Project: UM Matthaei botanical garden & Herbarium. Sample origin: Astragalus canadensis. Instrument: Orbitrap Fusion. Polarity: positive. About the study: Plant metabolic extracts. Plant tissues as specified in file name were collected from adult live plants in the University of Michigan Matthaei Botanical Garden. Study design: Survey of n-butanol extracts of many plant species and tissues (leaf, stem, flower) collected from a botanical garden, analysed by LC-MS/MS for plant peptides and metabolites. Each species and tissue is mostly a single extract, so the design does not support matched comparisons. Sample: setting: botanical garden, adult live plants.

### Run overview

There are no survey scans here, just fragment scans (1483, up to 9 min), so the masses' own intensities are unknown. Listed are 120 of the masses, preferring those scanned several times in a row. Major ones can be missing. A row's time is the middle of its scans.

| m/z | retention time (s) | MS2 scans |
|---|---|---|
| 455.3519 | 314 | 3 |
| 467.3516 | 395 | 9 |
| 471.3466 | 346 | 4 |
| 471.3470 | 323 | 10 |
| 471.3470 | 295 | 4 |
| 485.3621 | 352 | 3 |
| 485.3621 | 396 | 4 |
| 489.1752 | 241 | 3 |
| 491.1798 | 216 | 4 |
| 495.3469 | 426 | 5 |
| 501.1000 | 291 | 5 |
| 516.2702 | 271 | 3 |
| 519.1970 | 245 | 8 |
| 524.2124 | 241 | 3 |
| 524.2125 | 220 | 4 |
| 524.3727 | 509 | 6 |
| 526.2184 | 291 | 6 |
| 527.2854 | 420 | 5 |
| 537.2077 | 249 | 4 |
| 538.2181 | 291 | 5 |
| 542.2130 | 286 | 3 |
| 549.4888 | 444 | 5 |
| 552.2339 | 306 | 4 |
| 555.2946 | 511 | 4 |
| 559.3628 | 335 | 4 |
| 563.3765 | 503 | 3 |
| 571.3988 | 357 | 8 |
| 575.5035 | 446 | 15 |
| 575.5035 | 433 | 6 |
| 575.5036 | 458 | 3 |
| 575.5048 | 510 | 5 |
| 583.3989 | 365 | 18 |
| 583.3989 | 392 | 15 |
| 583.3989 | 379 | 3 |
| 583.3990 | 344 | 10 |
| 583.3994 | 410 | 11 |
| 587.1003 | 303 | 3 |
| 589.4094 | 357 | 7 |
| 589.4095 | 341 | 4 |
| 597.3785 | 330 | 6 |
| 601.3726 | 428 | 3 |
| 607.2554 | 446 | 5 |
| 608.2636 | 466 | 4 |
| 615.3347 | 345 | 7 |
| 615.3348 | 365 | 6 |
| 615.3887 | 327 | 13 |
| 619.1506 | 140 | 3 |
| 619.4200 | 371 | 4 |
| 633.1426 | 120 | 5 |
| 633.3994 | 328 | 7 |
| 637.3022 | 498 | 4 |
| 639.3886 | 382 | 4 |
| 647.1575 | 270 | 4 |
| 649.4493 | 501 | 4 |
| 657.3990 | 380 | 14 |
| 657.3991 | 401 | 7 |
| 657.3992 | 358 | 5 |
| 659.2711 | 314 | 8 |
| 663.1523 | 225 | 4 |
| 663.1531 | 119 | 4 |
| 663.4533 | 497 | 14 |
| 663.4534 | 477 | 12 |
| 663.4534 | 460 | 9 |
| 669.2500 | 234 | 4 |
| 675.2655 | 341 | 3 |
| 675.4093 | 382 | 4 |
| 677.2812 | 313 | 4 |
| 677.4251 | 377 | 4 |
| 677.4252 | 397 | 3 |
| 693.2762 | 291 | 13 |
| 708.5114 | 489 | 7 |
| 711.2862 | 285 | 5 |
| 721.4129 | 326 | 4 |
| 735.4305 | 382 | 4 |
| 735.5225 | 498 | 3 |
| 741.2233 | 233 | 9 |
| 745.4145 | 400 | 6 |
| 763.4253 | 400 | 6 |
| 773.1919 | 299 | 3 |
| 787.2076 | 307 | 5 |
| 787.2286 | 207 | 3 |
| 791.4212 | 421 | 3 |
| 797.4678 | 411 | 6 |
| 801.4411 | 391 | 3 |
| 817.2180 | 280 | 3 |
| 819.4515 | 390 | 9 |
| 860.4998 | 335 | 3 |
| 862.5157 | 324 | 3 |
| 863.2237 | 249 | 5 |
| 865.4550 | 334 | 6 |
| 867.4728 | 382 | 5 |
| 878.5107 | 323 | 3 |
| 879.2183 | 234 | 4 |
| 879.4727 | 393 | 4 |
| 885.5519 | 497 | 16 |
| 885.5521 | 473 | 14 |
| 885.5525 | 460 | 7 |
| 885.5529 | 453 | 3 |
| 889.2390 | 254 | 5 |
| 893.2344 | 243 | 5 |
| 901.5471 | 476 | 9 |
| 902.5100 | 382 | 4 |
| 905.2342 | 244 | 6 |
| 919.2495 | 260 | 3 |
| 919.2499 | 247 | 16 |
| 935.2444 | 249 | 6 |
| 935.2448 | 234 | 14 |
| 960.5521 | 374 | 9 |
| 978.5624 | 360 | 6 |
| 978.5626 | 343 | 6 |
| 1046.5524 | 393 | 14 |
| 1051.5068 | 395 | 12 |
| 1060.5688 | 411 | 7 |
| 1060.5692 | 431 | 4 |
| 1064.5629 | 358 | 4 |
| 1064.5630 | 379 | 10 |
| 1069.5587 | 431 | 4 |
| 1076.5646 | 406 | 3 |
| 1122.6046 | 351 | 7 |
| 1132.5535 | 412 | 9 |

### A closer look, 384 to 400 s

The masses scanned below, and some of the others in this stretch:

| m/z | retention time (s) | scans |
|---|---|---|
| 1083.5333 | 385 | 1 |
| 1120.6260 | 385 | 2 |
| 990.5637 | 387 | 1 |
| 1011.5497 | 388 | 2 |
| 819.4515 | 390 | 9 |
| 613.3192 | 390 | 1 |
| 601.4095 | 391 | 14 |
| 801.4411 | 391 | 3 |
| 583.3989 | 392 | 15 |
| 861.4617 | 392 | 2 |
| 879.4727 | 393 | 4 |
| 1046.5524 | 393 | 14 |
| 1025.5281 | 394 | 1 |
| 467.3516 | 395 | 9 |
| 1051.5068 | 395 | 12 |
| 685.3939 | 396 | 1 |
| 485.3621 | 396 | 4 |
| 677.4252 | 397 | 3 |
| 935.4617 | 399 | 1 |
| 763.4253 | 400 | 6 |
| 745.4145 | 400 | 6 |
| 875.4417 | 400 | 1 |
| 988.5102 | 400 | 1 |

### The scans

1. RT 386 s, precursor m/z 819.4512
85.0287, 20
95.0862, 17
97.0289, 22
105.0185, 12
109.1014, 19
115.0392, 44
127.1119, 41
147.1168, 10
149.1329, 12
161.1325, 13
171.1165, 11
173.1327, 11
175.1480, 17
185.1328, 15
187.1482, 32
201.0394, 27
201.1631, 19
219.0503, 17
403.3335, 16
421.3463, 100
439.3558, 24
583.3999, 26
Ion C42H68NaO14+, likely [M+Na]+ of C42H68O14; structure open. Estimated probability 0.85. Class: Prenol lipids. Another ion of the same compound would help confirm this.
Fragment ions:
85.0287: C4H5O2+
95.0862: C7H11+
97.0289: C5H5O2+
105.0185: C3H5O4+
109.1014: C8H13+
115.0392: C5H7O3+
127.1119: C8H15O+
147.1168: C11H15+
149.1329: C11H17+
161.1325: C12H17+
171.1165: C13H15+
173.1327: C13H17+
175.1480: C13H19+
185.1328: C14H17+
187.1482: C14H19+
201.0394: C8H9O6+
219.0503: C8H11O7+
439.3558: C28H48NaO2+

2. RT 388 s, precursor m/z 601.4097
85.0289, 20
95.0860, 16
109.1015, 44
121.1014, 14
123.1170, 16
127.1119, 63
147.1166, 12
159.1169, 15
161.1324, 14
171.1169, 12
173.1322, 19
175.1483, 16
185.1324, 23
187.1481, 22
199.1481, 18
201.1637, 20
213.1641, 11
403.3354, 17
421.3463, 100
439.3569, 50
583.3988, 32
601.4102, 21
Composition C36H57O7+; not identified further. Estimated probability 1.00.
Fragment ions:
85.0289: C4H5O2+
95.0860: C7H11+
109.1015: C8H13+
121.1014: C9H13+
127.1119: C8H15O+
147.1166: C11H15+
159.1169: C12H15+
161.1324: C12H17+
171.1169: C13H15+
173.1322: C13H17+
175.1483: C13H19+
185.1324: C14H17+
187.1481: C14H19+
199.1481: C15H19+
201.1637: C15H21+
213.1641: C16H21+
403.3354: C30H43+
421.3463: C30H45O+
439.3569: C30H47O2+
583.3988: C36H55O6+ loss of H2O
601.4102: precursor

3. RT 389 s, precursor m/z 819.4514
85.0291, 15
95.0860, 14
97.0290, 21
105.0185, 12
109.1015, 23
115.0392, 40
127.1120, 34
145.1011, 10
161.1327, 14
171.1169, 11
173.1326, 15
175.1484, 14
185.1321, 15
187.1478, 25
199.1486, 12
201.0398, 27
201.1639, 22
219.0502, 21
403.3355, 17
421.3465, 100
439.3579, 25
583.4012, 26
Ion C42H68NaO14+, likely [M+Na]+ of C42H68O14; structure open. Estimated probability 0.84. Class: Prenol lipids. Another ion of the same compound would help confirm this.
Fragment ions:
85.0291: C4H5O2+
95.0860: C7H11+
97.0290: C5H5O2+
105.0185: C3H5O4+
109.1015: C8H13+
115.0392: C5H7O3+
127.1120: C8H15O+
145.1011: C11H13+
161.1327: C12H17+
171.1169: C13H15+
173.1326: C13H17+
175.1484: C13H19+
185.1321: C14H17+
187.1478: C14H19+
199.1486: C15H19+
201.0398: C8H9O6+
201.1639: C15H21+
219.0502: C8H11O7+

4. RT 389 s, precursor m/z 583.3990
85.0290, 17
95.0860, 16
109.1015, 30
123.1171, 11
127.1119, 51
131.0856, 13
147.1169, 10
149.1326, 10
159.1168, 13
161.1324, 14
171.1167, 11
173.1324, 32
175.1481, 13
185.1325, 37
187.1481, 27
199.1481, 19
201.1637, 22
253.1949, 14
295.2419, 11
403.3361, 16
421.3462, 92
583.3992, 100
Composition C36H55O6+; not identified further. Estimated probability 0.98.
Fragment ions:
85.0290: C4H5O2+
95.0860: C7H11+
109.1015: C8H13+
127.1119: C8H15O+
131.0856: C10H11+
147.1169: C11H15+
149.1326: C11H17+
159.1168: C12H15+
161.1324: C12H17+
171.1167: C13H15+
173.1324: C13H17+
175.1481: C13H19+
185.1325: C14H17+
187.1481: C14H19+
199.1481: C15H19+
201.1637: C15H21+
253.1949: C19H25+
295.2419: C22H31+
403.3361: C30H43+
421.3462: C30H45O+
583.3992: precursor

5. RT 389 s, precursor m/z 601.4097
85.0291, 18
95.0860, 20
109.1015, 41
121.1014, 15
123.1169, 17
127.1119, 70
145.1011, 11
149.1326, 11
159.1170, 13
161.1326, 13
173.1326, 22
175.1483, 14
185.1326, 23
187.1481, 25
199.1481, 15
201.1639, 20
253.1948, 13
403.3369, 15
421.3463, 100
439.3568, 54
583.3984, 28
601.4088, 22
Composition C36H57O7+; not identified further. Estimated probability 1.00.
Fragment ions:
85.0291: C4H5O2+
95.0860: C7H11+
109.1015: C8H13+
121.1014: C9H13+
127.1119: C8H15O+
145.1011: C11H13+
149.1326: C11H17+
159.1170: C12H15+
161.1326: C12H17+
173.1326: C13H17+
175.1483: C13H19+
185.1326: C14H17+
187.1481: C14H19+
199.1481: C15H19+
201.1639: C15H21+
253.1948: C19H25+
403.3369: C30H43+
421.3463: C30H45O+
439.3568: C30H47O2+
583.3984: C36H55O6+ loss of H2O
601.4088: precursor

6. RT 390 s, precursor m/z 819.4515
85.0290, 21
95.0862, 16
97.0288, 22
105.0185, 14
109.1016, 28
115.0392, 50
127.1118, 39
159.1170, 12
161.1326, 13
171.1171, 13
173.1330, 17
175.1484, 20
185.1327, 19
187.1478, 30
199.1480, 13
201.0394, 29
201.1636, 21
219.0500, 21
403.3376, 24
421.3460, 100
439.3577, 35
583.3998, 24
Ion C42H68NaO14+, likely [M+Na]+ of C42H68O14; structure open. Estimated probability 0.80. Class: Prenol lipids. Another ion of the same compound would help confirm this.
Fragment ions:
85.0290: C4H5O2+
95.0862: C7H11+
97.0288: C5H5O2+
105.0185: C3H5O4+
109.1016: C8H13+
115.0392: C5H7O3+
127.1118: C8H15O+
159.1170: C12H15+
161.1326: C12H17+
171.1171: C13H15+
173.1330: C13H17+
175.1484: C13H19+
185.1327: C14H17+
187.1478: C14H19+
199.1480: C15H19+
201.0394: C8H9O6+
201.1636: C15H21+
219.0500: C8H11O7+
403.3376: C30H43+

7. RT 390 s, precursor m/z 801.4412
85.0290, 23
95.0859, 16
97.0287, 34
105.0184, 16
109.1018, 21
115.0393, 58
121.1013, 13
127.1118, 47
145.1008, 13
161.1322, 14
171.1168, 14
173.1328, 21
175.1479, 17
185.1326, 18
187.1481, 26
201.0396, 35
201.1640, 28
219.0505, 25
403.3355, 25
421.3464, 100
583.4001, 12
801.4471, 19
Ion C42H66NaO13+, likely [M+Na]+ of C42H66O13; structure open. Another ion of the same compound would help confirm this. Estimated probability 0.86.
Fragment ions:
85.0290: C4H5O2+
95.0859: C7H11+
97.0287: C5H5O2+
105.0184: C3H5O4+
109.1018: C8H13+
115.0393: C5H7O3+
121.1013: C9H13+
127.1118: C8H15O+
145.1008: C11H13+
161.1322: C12H17+
171.1168: C13H15+
173.1328: C13H17+
175.1479: C13H19+
185.1326: C14H17+
187.1481: C14H19+
201.0396: C8H9O6+
201.1640: C15H21+
219.0505: C8H11O7+
801.4471: precursor

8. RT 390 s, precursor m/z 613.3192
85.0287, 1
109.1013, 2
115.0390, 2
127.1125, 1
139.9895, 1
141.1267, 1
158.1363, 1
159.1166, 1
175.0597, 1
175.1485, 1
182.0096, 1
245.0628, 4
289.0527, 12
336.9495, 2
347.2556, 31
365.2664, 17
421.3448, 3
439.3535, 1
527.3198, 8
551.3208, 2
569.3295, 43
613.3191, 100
Ion C29H50NaO12+, likely [M+Na]+ of C29H50O12; structure open. Estimated probability 0.78.
Fragment ions:
109.1013: C8H13+
115.0390: C5H7O3+
245.0628: C8H14NaO7+
289.0527: C9H14NaO9+
347.2556: C20H36NaO3+
365.2664: C20H38NaO4+
527.3198: C26H48NaO9+ loss of C3H2O3
569.3295: C28H50NaO10+ loss of CO2
613.3191: precursor

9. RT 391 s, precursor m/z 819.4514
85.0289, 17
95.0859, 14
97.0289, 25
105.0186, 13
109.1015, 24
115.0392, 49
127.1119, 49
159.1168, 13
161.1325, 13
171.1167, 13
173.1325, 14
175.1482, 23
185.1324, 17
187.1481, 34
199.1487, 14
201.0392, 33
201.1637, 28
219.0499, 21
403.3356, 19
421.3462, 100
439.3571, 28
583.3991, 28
Ion C42H68NaO14+, likely [M+Na]+ of C42H68O14; structure open. Estimated probability 0.82. Class: Prenol lipids. Another ion of the same compound would help confirm this.
Fragment ions:
85.0289: C4H5O2+
95.0859: C7H11+
97.0289: C5H5O2+
105.0186: C3H5O4+
109.1015: C8H13+
115.0392: C5H7O3+
127.1119: C8H15O+
159.1168: C12H15+
161.1325: C12H17+
171.1167: C13H15+
173.1325: C13H17+
175.1482: C13H19+
185.1324: C14H17+
187.1481: C14H19+
199.1487: C15H19+
201.0392: C8H9O6+
201.1637: C15H21+
219.0499: C8H11O7+

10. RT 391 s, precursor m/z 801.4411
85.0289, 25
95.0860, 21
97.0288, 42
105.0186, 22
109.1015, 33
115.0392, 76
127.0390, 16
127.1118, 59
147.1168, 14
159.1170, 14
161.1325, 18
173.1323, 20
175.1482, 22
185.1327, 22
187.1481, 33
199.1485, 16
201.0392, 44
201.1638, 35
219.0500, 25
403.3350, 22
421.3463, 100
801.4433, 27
Ion C42H66NaO13+, likely [M+Na]+ of C42H66O13; structure open. Another ion of the same compound would help confirm this. Estimated probability 0.86.
Fragment ions:
85.0289: C4H5O2+
95.0860: C7H11+
97.0288: C5H5O2+
105.0186: C3H5O4+
109.1015: C8H13+
115.0392: C5H7O3+
127.0390: C6H7O3+
127.1118: C8H15O+
147.1168: C11H15+
159.1170: C12H15+
161.1325: C12H17+
173.1323: C13H17+
175.1482: C13H19+
185.1327: C14H17+
187.1481: C14H19+
199.1485: C15H19+
201.0392: C8H9O6+
201.1638: C15H21+
219.0500: C8H11O7+
801.4433: precursor

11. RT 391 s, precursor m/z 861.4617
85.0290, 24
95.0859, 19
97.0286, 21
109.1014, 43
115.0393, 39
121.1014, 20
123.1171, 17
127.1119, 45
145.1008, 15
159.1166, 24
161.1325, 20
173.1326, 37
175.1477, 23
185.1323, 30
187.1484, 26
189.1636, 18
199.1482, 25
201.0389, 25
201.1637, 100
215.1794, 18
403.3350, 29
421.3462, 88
Ion formula probably C46H69O15+. Estimated probability 0.65.
Fragment ions:
85.0290: C4H5O2+
95.0859: C7H11+
97.0286: C5H5O2+
109.1014: C8H13+
115.0393: C5H7O3+
121.1014: C9H13+
127.1119: C8H15O+
145.1008: C11H13+
159.1166: C12H15+
161.1325: C12H17+
173.1326: C13H17+
175.1477: C13H19+
185.1323: C14H17+
187.1484: C14H19+
189.1636: C14H21+
199.1482: C15H19+
201.0389: C8H9O6+
201.1637: C15H21+
215.1794: C16H23+
403.3350: C30H43+
421.3462: C30H45O+

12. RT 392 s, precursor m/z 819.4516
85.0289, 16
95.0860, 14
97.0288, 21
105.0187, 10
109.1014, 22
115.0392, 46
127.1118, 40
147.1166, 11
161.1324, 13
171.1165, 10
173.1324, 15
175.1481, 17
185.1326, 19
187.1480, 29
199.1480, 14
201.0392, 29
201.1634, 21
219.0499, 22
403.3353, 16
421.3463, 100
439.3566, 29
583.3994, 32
Ion formula probably C42H68NaO14+. Another ion of the same compound would help confirm this. Estimated probability 0.67.
Fragment ions:
85.0289: C4H5O2+
95.0860: C7H11+
97.0288: C5H5O2+
105.0187: C3H5O4+
109.1014: C8H13+
115.0392: C5H7O3+
127.1118: C8H15O+
147.1166: C11H15+
161.1324: C12H17+
171.1165: C13H15+
173.1324: C13H17+
175.1481: C13H19+
185.1326: C14H17+
187.1480: C14H19+
199.1480: C15H19+
201.0392: C8H9O6+
201.1634: C15H21+
219.0499: C8H11O7+

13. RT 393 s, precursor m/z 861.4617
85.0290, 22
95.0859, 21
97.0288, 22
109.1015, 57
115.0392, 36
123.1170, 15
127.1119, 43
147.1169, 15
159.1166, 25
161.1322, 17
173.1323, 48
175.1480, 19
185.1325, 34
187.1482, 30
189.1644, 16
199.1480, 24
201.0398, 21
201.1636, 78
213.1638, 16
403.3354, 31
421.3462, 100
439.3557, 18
Ion formula probably C46H69O15+. Estimated probability 0.65.
Fragment ions:
85.0290: C4H5O2+
95.0859: C7H11+
97.0288: C5H5O2+
109.1015: C8H13+
115.0392: C5H7O3+
127.1119: C8H15O+
147.1169: C11H15+
159.1166: C12H15+
161.1322: C12H17+
173.1323: C13H17+
175.1480: C13H19+
185.1325: C14H17+
187.1482: C14H19+
189.1644: C14H21+
199.1480: C15H19+
201.0398: C8H9O6+
201.1636: C15H21+
213.1638: C16H21+
403.3354: C30H43+
421.3462: C30H45O+

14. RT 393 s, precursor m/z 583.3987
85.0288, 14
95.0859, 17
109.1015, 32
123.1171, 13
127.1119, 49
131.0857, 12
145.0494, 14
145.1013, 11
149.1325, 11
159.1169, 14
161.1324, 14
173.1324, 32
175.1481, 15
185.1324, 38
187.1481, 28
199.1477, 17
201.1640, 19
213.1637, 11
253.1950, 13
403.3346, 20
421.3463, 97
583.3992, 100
Composition C36H55O6+; not identified further. Estimated probability 0.98.
Fragment ions:
85.0288: C4H5O2+
95.0859: C7H11+
109.1015: C8H13+
127.1119: C8H15O+
131.0857: C10H11+
145.0494: C6H9O4+
145.1013: C11H13+
149.1325: C11H17+
159.1169: C12H15+
161.1324: C12H17+
173.1324: C13H17+
175.1481: C13H19+
185.1324: C14H17+
187.1481: C14H19+
199.1477: C15H19+
201.1640: C15H21+
213.1637: C16H21+
253.1950: C19H25+
421.3463: C30H45O+
583.3992: precursor

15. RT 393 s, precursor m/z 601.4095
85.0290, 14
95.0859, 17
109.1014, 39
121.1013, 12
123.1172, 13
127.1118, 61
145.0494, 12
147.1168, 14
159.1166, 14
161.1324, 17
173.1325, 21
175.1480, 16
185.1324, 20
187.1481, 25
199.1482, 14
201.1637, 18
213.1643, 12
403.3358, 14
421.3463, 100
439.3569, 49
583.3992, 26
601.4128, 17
Composition C36H57O7+; not identified further. Estimated probability 1.00.
Fragment ions:
85.0290: C4H5O2+
95.0859: C7H11+
109.1014: C8H13+
121.1013: C9H13+
127.1118: C8H15O+
145.0494: C6H9O4+
147.1168: C11H15+
159.1166: C12H15+
161.1324: C12H17+
173.1325: C13H17+
175.1480: C13H19+
185.1324: C14H17+
187.1481: C14H19+
199.1482: C15H19+
201.1637: C15H21+
213.1643: C16H21+
403.3358: C30H43+
421.3463: C30H45O+
439.3569: C30H47O2+
583.3992: C36H55O6+ loss of H2O
601.4128: precursor

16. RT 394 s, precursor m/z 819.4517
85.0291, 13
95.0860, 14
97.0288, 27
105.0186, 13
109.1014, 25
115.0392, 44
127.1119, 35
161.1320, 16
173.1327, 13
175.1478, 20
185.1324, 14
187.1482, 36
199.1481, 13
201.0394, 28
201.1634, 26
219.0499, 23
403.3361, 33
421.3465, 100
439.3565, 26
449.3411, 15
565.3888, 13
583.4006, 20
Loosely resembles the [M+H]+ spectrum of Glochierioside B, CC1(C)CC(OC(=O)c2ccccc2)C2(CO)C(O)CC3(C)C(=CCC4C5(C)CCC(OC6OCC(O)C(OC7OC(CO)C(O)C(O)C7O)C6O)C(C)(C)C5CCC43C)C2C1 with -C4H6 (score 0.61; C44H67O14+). By mass alone: 173.1327 C13H17+, 115.0392 C5H7O3+, 109.1014 C8H13+, 105.0186 C3H5O4+, 97.0288 C5H5O2+, 95.0860 C7H11+, 85.0291 C4H5O2+.

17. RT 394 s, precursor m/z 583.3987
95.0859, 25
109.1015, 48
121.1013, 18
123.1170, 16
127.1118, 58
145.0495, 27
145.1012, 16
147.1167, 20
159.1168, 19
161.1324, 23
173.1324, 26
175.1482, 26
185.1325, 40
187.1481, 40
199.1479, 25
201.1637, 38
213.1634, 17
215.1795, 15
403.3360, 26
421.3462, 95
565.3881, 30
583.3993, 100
Composition C36H55O6+; not identified further. Estimated probability 0.98.
Fragment ions:
95.0859: C7H11+
109.1015: C8H13+
121.1013: C9H13+
127.1118: C8H15O+
145.0495: C6H9O4+
145.1012: C11H13+
147.1167: C11H15+
159.1168: C12H15+
161.1324: C12H17+
173.1324: C13H17+
175.1482: C13H19+
185.1325: C14H17+
187.1481: C14H19+
199.1479: C15H19+
201.1637: C15H21+
213.1634: C16H21+
215.1795: C16H23+
403.3360: C30H43+
421.3462: C30H45O+
565.3881: C36H53O5+ loss of H2O
583.3993: precursor

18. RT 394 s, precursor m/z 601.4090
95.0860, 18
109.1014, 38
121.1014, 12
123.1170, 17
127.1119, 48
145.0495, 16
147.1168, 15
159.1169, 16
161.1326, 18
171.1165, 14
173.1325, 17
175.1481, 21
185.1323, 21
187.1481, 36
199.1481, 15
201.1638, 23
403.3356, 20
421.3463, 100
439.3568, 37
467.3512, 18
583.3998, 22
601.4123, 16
Composition C36H57O7+; not identified further. Estimated probability 1.00.
Fragment ions:
95.0860: C7H11+
109.1014: C8H13+
121.1014: C9H13+
127.1119: C8H15O+
145.0495: C6H9O4+
147.1168: C11H15+
159.1169: C12H15+
161.1326: C12H17+
171.1165: C13H15+
173.1325: C13H17+
175.1481: C13H19+
185.1323: C14H17+
187.1481: C14H19+
199.1481: C15H19+
201.1638: C15H21+
403.3356: C30H43+
421.3463: C30H45O+
439.3568: C30H47O2+
467.3512: C31H47O3+
583.3998: C36H55O6+ loss of H2O
601.4123: precursor

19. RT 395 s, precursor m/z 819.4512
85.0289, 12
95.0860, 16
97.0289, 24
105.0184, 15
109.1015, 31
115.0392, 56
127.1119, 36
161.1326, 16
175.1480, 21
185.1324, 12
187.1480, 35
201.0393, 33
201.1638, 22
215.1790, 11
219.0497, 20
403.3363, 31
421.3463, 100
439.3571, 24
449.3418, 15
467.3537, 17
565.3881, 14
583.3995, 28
Ion C42H68NaO14+, likely [M+Na]+ of C42H68O14; structure open. Estimated probability 0.80. Class: Prenol lipids. Another ion of the same compound would help confirm this.
Fragment ions:
85.0289: C4H5O2+
95.0860: C7H11+
97.0289: C5H5O2+
105.0184: C3H5O4+
109.1015: C8H13+
115.0392: C5H7O3+
127.1119: C8H15O+
161.1326: C12H17+
175.1480: C13H19+
185.1324: C14H17+
187.1480: C14H19+
201.0393: C8H9O6+
201.1638: C15H21+
215.1790: C16H23+
219.0497: C8H11O7+
467.3537: C31H47O3+

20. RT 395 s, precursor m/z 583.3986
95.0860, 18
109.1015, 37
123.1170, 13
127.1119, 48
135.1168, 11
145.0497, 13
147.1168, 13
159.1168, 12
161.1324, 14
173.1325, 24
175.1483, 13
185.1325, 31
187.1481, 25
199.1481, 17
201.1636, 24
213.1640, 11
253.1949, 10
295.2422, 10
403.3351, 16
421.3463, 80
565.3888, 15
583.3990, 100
Composition C36H55O6+; not identified further. Estimated probability 0.98.
Fragment ions:
95.0860: C7H11+
109.1015: C8H13+
127.1119: C8H15O+
135.1168: C10H15+
145.0497: C6H9O4+
147.1168: C11H15+
159.1168: C12H15+
161.1324: C12H17+
173.1325: C13H17+
175.1483: C13H19+
185.1325: C14H17+
187.1481: C14H19+
199.1481: C15H19+
201.1636: C15H21+
213.1640: C16H21+
253.1949: C19H25+
295.2422: C22H31+
403.3351: C30H43+
421.3463: C30H45O+
565.3888: C36H53O5+ loss of H2O
583.3990: precursor

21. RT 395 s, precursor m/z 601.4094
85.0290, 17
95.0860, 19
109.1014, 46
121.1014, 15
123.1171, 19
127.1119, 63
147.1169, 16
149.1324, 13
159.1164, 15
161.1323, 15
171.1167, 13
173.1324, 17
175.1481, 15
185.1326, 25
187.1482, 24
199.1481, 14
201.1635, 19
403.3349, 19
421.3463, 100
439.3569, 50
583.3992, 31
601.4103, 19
Composition C36H57O7+; not identified further. Estimated probability 1.00.
Fragment ions:
85.0290: C4H5O2+
95.0860: C7H11+
109.1014: C8H13+
121.1014: C9H13+
127.1119: C8H15O+
147.1169: C11H15+
149.1324: C11H17+
159.1164: C12H15+
161.1323: C12H17+
171.1167: C13H15+
173.1324: C13H17+
175.1481: C13H19+
185.1326: C14H17+
187.1482: C14H19+
199.1481: C15H19+
201.1635: C15H21+
421.3463: C30H45O+
439.3569: C30H47O2+
583.3992: C36H55O6+ loss of H2O
601.4103: precursor

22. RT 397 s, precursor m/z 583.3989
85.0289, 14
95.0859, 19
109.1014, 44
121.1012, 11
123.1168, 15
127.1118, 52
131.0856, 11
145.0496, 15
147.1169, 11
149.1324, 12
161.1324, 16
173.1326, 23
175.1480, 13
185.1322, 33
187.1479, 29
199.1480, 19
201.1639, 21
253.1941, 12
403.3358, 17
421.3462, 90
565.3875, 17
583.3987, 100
Composition C36H55O6+; not identified further. Estimated probability 0.98.
Fragment ions:
85.0289: C4H5O2+
95.0859: C7H11+
109.1014: C8H13+
121.1012: C9H13+
127.1118: C8H15O+
131.0856: C10H11+
145.0496: C6H9O4+
147.1169: C11H15+
149.1324: C11H17+
161.1324: C12H17+
173.1326: C13H17+
175.1480: C13H19+
185.1322: C14H17+
187.1479: C14H19+
199.1480: C15H19+
201.1639: C15H21+
403.3358: C30H43+
421.3462: C30H45O+
565.3875: C36H53O5+ loss of H2O
583.3987: precursor

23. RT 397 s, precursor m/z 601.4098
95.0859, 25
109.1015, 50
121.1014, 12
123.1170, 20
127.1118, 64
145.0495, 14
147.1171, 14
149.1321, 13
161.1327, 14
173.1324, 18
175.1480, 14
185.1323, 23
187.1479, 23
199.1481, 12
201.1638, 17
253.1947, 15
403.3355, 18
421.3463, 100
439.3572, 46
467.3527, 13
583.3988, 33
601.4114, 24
Composition C36H57O7+; not identified further. Estimated probability 1.00.
Fragment ions:
95.0859: C7H11+
109.1015: C8H13+
121.1014: C9H13+
127.1118: C8H15O+
145.0495: C6H9O4+
147.1171: C11H15+
149.1321: C11H17+
161.1327: C12H17+
173.1324: C13H17+
175.1480: C13H19+
185.1323: C14H17+
187.1479: C14H19+
199.1481: C15H19+
201.1638: C15H21+
253.1947: C19H25+
403.3355: C30H43+
421.3463: C30H45O+
439.3572: C30H47O2+
467.3527: C31H47O3+
583.3988: C36H55O6+ loss of H2O
601.4114: precursor

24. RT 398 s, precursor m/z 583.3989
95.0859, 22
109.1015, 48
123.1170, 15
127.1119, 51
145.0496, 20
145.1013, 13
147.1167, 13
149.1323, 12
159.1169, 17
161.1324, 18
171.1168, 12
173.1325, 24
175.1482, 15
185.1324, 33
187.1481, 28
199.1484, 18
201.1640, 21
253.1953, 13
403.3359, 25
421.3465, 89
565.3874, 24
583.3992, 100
Composition C36H55O6+; not identified further. Estimated probability 0.98.
Fragment ions:
95.0859: C7H11+
109.1015: C8H13+
127.1119: C8H15O+
145.0496: C6H9O4+
145.1013: C11H13+
147.1167: C11H15+
149.1323: C11H17+
159.1169: C12H15+
161.1324: C12H17+
171.1168: C13H15+
173.1325: C13H17+
175.1482: C13H19+
185.1324: C14H17+
187.1481: C14H19+
199.1484: C15H19+
201.1640: C15H21+
253.1953: C19H25+
403.3359: C30H43+
421.3465: C30H45O+
565.3874: C36H53O5+ loss of H2O
583.3992: precursor

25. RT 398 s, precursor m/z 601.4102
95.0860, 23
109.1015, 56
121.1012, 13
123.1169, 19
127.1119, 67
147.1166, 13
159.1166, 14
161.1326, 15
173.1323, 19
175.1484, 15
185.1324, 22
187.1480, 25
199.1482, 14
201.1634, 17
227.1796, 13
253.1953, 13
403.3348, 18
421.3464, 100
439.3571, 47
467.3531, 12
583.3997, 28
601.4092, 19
Composition C36H57O7+; not identified further. Estimated probability 1.00.
Fragment ions:
95.0860: C7H11+
109.1015: C8H13+
121.1012: C9H13+
127.1119: C8H15O+
147.1166: C11H15+
159.1166: C12H15+
161.1326: C12H17+
173.1323: C13H17+
175.1484: C13H19+
185.1324: C14H17+
187.1480: C14H19+
199.1482: C15H19+
201.1634: C15H21+
227.1796: C17H23+
253.1953: C19H25+
421.3464: C30H45O+
439.3571: C30H47O2+
467.3531: C31H47O3+
583.3997: C36H55O6+ loss of H2O
601.4092: precursor

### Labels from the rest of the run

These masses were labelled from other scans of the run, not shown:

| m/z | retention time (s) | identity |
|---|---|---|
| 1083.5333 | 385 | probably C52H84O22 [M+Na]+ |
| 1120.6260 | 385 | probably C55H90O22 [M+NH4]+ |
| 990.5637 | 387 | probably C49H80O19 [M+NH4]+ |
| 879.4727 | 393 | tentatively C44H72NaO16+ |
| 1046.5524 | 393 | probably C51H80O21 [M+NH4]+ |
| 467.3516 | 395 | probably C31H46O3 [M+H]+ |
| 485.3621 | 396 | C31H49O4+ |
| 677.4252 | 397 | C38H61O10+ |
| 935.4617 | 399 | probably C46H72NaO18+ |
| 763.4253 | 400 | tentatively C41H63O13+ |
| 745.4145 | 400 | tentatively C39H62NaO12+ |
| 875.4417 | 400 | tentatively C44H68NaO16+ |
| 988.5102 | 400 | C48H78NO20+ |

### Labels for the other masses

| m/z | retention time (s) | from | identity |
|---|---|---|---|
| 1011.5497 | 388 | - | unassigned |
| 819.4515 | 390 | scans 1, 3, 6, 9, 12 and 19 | probably C42H68O14 [M+Na]+ |
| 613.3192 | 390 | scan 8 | probably C29H50O12 [M+Na]+ |
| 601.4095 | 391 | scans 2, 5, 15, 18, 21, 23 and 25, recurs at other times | C36H57O7+ (perhaps background, or a peak's tail) |
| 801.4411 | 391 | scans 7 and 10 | probably C42H66O13 [M+Na]+ |
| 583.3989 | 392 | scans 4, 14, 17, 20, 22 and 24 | C36H55O6+ |
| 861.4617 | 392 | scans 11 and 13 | tentatively C46H69O15+ |
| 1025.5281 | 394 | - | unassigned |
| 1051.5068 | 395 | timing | probably [M+Na]+ of the molecule that gives 1046.5524 (C51H80O21) |
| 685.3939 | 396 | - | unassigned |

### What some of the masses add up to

- At 393 s, 2 masses probably come from one molecule, C51H80O21: 1046.5524 [M+NH4]+ and 1051.5068 [M+Na]+.